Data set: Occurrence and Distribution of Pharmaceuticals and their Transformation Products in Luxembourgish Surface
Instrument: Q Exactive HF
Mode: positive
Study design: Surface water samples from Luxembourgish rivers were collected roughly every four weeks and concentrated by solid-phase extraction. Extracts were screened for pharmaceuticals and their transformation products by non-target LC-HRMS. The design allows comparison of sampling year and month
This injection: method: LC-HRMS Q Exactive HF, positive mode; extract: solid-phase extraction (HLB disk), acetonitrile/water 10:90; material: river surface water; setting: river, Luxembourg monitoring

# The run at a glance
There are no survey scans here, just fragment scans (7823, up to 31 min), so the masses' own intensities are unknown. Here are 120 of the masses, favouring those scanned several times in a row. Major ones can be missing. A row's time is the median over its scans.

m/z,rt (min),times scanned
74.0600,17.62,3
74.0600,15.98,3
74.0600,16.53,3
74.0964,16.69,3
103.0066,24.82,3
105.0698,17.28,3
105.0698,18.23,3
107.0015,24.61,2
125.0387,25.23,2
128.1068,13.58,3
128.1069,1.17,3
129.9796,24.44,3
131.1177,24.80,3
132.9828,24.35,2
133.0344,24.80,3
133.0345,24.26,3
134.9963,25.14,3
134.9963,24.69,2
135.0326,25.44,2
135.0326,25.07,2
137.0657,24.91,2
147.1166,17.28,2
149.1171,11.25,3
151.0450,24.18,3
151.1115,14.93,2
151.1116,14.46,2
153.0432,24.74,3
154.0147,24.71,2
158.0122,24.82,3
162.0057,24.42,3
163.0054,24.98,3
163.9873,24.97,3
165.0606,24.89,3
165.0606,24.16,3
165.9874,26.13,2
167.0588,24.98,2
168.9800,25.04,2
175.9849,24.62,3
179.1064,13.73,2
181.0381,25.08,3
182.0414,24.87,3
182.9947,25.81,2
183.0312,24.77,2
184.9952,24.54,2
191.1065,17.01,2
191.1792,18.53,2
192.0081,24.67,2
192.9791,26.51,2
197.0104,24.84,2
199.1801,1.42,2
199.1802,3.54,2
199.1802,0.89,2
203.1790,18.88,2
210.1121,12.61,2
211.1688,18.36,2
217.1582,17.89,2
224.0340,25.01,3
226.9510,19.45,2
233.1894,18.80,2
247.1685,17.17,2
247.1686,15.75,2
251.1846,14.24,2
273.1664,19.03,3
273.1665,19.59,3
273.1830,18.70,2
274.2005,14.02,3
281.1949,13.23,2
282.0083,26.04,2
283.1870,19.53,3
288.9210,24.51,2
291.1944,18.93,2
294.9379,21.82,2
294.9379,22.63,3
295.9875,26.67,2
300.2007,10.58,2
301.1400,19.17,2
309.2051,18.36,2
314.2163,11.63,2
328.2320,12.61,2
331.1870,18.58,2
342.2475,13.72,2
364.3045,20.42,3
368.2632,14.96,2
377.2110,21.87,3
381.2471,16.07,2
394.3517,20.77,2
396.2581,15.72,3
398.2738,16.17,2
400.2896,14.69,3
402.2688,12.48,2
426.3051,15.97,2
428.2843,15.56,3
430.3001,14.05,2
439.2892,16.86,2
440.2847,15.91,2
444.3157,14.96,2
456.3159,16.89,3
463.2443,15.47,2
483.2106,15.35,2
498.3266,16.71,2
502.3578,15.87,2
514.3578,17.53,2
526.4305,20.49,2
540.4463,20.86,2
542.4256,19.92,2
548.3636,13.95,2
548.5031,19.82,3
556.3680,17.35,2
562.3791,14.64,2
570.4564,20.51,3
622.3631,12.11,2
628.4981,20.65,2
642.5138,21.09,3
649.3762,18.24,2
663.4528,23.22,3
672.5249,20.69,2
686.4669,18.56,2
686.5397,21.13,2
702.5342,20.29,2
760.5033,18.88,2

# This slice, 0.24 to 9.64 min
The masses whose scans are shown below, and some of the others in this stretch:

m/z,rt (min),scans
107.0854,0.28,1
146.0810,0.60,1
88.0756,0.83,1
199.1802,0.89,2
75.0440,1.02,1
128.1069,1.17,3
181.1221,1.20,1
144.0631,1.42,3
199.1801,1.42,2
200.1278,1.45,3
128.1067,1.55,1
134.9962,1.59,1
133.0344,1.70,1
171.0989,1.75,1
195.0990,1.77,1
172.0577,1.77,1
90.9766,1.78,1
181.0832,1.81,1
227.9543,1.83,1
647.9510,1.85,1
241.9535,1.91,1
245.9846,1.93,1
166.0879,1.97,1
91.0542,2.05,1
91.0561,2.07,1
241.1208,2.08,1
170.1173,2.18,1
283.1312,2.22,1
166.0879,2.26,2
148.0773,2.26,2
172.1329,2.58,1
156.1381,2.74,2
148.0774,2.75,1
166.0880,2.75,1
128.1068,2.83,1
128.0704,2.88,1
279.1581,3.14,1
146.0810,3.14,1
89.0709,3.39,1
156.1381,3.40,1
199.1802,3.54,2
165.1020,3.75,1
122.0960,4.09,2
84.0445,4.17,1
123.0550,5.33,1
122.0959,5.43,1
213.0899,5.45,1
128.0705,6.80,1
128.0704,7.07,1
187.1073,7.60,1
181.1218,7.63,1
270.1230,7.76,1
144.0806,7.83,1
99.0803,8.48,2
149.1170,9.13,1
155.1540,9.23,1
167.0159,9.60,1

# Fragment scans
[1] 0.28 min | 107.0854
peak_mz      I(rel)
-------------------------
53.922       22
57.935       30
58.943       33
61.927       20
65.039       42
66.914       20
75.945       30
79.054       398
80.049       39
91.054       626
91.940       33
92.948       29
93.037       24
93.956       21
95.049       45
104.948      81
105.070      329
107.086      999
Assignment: Composition C8H11+; not identified further. This scan alone may not settle the call. Confidence 0.98.
Peak formulas, by exact mass: 107.086: C8H11+ precursor; 91.054: C7H7+; 79.054: C6H7+; 65.039: C5H5+

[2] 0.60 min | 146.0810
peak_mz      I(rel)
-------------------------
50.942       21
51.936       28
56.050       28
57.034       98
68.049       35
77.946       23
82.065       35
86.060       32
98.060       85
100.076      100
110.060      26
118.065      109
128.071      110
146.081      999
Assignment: Likely formula C6H11NO3 ([M+H]+, ion C6H12NO3+). Confidence 0.81.
Peak formulas, by exact mass: 146.081: C6H12NO3+ precursor; 128.071: C6H10NO2+; 110.060: C6H8NO+; 100.076: C5H10NO+; 98.060: C5H8NO+; 86.060: C4H8NO+; 82.065: C5H8N+; 68.049: C4H6N+; 57.034: C3H5O+; 56.050: C3H6N+
Possible structures for C6H11NO3 [M+H]+ (probability): 0.08 OCC12COCN1COC2; 0.04 2-(hydroxymethyl)-5-methyl-3,4-dihydro-2H-pyrrole-3,4-diol, CC1=NC(CO)C(O)C1O; 0.88 not listed

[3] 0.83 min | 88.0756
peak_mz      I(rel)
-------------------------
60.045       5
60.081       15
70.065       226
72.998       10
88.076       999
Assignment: Composition C4H10NO+; not identified further. Confidence 0.92.
Peak formulas, by exact mass: 88.076: C4H10NO+ precursor; 70.065: C4H8N+; 60.081: C3H10N+
Possible structures (probability): 0.28 Diethanolamine, OCCNCCO as [M+H-H2O]+; 0.05 1,2-dimethylaziridin-2-ol, CN1CC1(C)O as [M+H]+; 0.04 2-(1-Aziridinyl)ethanol, OCCN1CC1 as [M+H]+; 0.63 not listed

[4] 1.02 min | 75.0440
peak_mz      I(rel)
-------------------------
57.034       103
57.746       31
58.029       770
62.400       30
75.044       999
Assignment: Likely formula C3H6O2 ([M+H]+, ion C3H7O2+).

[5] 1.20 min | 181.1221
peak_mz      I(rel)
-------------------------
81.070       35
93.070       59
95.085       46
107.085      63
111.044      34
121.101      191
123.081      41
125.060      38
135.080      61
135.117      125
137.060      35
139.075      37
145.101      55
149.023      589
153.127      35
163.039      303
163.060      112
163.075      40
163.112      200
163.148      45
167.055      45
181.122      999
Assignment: Composition C11H17O2+; not identified further.

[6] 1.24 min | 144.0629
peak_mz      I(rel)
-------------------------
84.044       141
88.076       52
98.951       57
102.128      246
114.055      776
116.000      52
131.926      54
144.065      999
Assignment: Best ion formula, uncertain: C4H11NNaO3+. This ion alone may not settle the call.

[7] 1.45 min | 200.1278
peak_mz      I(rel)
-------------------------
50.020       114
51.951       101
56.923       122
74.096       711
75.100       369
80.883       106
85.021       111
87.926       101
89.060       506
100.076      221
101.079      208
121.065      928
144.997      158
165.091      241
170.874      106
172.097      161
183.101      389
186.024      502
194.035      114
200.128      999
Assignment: Composition C10H18NO3+; not identified further. This scan alone may not settle the call. Confidence 0.92.
Peak formulas, by exact mass: 200.128: C10H18NO3+ precursor; 183.101: C10H15O3+; 172.097: C8H14NO3+; 165.091: C10H13O2+; 121.065: C8H9O+; 89.060: C4H9O2+

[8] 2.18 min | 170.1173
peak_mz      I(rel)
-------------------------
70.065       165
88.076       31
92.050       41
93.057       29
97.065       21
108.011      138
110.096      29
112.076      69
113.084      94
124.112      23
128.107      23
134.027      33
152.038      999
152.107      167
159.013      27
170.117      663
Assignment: Likely formula C9H15NO2 ([M+H]+, ion C9H16NO2+).

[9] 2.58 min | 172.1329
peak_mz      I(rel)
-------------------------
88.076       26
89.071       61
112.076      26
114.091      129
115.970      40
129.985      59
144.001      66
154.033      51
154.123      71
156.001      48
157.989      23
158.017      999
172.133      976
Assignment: Composition C9H18NO2+; not identified further.

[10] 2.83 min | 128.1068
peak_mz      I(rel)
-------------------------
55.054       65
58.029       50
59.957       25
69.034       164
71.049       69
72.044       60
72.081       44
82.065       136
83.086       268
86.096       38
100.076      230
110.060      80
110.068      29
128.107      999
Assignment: Likely formula C7H13NO ([M+H]+, ion C7H14NO+). Confidence 0.82.
Peak formulas, by exact mass: 128.107: C7H14NO+ precursor; 100.076: C5H10NO+; 86.096: C5H12N+; 83.086: C6H11+; 82.065: C5H8N+; 72.081: C4H10N+; 72.044: C3H6NO+; 71.049: C4H7O+; 69.034: C4H5O+; 58.029: C2H4NO+; 55.054: C4H7+

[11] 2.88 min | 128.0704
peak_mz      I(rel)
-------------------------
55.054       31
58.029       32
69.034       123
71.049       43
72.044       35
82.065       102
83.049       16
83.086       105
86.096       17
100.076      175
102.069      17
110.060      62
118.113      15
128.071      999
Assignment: Likely formula C6H9NO2 ([M+H]+, ion C6H10NO2+). Confidence 0.86.
Peak formulas, by exact mass: 128.071: C6H10NO2+ precursor; 110.060: C6H8NO+; 100.076: C5H10NO+; 83.049: C5H7O+; 82.065: C5H8N+; 72.044: C3H6NO+; 71.049: C4H7O+; 69.034: C4H5O+; 58.029: C2H4NO+; 55.054: C4H7+

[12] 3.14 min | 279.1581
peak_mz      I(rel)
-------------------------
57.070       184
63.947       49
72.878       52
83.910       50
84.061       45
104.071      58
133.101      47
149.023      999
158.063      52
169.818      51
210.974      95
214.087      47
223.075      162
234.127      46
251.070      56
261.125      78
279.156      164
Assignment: Likely formula C16H22O4 ([M+H]+, ion C16H23O4+). Confidence 0.87. Class: Benzene and substituted derivatives.
Peak formulas, by exact mass: 279.156: C16H23O4+ precursor; 149.023: C8H5O3+; 133.101: C10H13+; 57.070: C4H9+
Possible structures for C16H22O4 [M+H]+ (probability): 0.39 Dibutyl phthalate, CCCCOC(=O)c1ccccc1C(=O)OCCCC; 0.11 Diisobutyl phthalate, CC(C)COC(=O)c1ccccc1C(=O)OCC(C)C; 0.04 MEHP, CCCCC(CC)COC(=O)c1ccccc1C(=O)O; 0.03 Octyl hydrogen phthalate, CCCCCCCCOC(=O)c1ccccc1C(=O)O; 0.43 not listed

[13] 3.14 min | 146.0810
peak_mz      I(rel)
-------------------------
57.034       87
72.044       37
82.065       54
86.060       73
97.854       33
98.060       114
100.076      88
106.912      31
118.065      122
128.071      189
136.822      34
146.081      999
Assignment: Likely formula C6H11NO3 ([M+H]+, ion C6H12NO3+). Confidence 0.81.
Peak formulas, by exact mass: 146.081: C6H12NO3+ precursor; 128.071: C6H10NO2+; 100.076: C5H10NO+; 98.060: C5H8NO+; 86.060: C4H8NO+; 82.065: C5H8N+; 72.044: C3H6NO+; 57.034: C3H5O+
Possible structures for C6H11NO3 [M+H]+ (probability): 0.08 OCC12COCN1COC2; 0.04 2-(hydroxymethyl)-5-methyl-3,4-dihydro-2H-pyrrole-3,4-diol, CC1=NC(CO)C(O)C1O; 0.88 not listed

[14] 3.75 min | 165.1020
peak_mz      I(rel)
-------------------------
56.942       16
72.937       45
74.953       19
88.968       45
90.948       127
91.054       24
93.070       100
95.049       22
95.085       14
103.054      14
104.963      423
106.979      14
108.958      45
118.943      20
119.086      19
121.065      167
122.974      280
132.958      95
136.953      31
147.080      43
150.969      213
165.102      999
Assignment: Best ion formula, uncertain: C9H13N2O+. The call may need more than this one scan.

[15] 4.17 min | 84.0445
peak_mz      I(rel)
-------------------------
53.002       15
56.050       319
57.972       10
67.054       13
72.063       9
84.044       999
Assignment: Likely formula C4H5NO ([M+H]+, ion C4H6NO+). Confidence 0.80.
Peak formulas, by exact mass: 84.044: C4H6NO+ precursor; 56.050: C3H6N+; 53.002: C3HO+

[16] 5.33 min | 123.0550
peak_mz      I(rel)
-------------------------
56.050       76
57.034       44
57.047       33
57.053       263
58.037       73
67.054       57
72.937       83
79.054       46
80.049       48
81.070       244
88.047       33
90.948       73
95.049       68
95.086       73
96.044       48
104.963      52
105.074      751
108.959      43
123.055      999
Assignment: Composition C6H7N2O+; not identified further. This scan alone may not settle the call.

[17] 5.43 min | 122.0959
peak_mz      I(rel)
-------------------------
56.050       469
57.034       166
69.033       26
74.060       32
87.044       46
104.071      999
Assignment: Composition C8H12N+; not identified further.

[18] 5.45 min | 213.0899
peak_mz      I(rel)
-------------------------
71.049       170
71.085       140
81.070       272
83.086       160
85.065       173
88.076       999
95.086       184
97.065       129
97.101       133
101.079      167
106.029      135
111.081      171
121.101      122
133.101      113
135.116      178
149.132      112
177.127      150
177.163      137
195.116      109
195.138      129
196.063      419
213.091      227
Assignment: Precursor loses NH3 to 196.063. Fragments with one fitting formula: 135.116 C10H15+, 133.101 C10H13+, 121.101 C9H13+, 111.081 C7H11O+, 95.086 C7H11+, 88.076 C4H10NO+, 83.086 C6H11+, 81.070 C6H9+, 71.085 C5H11+. Formula candidates: C6H17N2O4S+, score 0.29.

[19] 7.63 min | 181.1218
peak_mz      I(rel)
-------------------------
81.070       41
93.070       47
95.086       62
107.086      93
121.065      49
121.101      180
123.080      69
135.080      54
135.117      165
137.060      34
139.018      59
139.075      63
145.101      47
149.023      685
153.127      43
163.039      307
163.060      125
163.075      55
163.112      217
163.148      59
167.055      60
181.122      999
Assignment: Composition C11H17O2+; not identified further.

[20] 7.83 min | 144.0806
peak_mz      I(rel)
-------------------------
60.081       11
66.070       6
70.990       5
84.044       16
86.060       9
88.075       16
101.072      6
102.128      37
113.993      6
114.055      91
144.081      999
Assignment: No confident match or formula.

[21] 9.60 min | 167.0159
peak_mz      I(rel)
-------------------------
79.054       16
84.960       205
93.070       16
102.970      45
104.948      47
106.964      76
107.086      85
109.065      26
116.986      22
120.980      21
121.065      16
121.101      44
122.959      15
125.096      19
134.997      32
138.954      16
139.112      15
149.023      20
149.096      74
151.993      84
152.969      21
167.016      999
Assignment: Best ion formula, uncertain: C8H7O2S+. This ion alone may not settle the call.

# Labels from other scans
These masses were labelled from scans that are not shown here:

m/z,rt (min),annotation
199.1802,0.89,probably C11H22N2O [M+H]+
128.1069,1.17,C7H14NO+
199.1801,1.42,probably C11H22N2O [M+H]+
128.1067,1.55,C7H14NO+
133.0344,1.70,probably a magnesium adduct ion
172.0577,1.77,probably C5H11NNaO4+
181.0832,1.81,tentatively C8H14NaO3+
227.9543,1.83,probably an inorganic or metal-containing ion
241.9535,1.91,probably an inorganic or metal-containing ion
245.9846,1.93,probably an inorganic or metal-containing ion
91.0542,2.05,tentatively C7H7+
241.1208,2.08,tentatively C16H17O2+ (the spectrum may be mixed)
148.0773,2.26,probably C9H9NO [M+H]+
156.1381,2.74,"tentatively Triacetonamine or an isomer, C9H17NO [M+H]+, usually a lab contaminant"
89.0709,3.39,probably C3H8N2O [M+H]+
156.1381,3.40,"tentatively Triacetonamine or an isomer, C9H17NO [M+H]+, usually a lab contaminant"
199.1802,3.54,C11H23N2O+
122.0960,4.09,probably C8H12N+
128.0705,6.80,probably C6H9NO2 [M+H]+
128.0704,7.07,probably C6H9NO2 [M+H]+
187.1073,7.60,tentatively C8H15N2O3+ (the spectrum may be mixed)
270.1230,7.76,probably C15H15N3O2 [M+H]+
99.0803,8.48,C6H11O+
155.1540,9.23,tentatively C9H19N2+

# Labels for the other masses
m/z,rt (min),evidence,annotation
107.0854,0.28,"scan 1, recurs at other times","probably C8H11+ (perhaps background, or a peak's tail)"
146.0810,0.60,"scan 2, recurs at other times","probably C6H11NO3 [M+H]+ (perhaps background, or a peak's tail)"
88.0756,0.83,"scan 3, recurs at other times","C4H10NO+ (perhaps background, or a peak's tail)"
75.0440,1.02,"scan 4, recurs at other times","probably C3H6O2 [M+H]+ (perhaps background, or a peak's tail)"
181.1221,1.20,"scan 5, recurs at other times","probably C11H17O2+ (perhaps background, or a peak's tail)"
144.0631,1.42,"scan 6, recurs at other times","tentatively C4H11NNaO3+ (perhaps background, or a peak's tail)"
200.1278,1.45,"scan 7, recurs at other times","probably C10H18NO3+ (perhaps background, or a peak's tail)"
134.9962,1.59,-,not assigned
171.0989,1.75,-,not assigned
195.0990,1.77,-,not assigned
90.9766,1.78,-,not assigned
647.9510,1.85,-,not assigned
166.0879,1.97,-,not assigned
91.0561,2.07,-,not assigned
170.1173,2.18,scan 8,probably C9H15NO2 [M+H]+
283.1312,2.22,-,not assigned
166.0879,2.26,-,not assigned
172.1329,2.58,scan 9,probably C9H18NO2+
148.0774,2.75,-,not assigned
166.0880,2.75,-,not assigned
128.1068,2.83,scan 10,probably C7H13NO [M+H]+
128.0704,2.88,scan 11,probably C6H9NO2 [M+H]+
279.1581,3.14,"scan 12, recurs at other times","probably C16H22O4 [M+H]+ (perhaps background, or a peak's tail)"
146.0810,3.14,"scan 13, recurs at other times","probably C6H11NO3 [M+H]+ (perhaps background, or a peak's tail)"
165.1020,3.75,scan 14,tentatively C9H13N2O+
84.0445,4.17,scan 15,probably C4H5NO [M+H]+
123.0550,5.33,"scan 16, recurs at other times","probably C6H7N2O+ (perhaps background, or a peak's tail)"
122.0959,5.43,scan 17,probably C8H12N+
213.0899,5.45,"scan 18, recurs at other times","not assigned (perhaps background, or a peak's tail)"
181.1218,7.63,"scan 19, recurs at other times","probably C11H17O2+ (perhaps background, or a peak's tail)"
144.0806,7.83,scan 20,not assigned
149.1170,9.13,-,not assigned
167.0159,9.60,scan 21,tentatively C8H7O2S+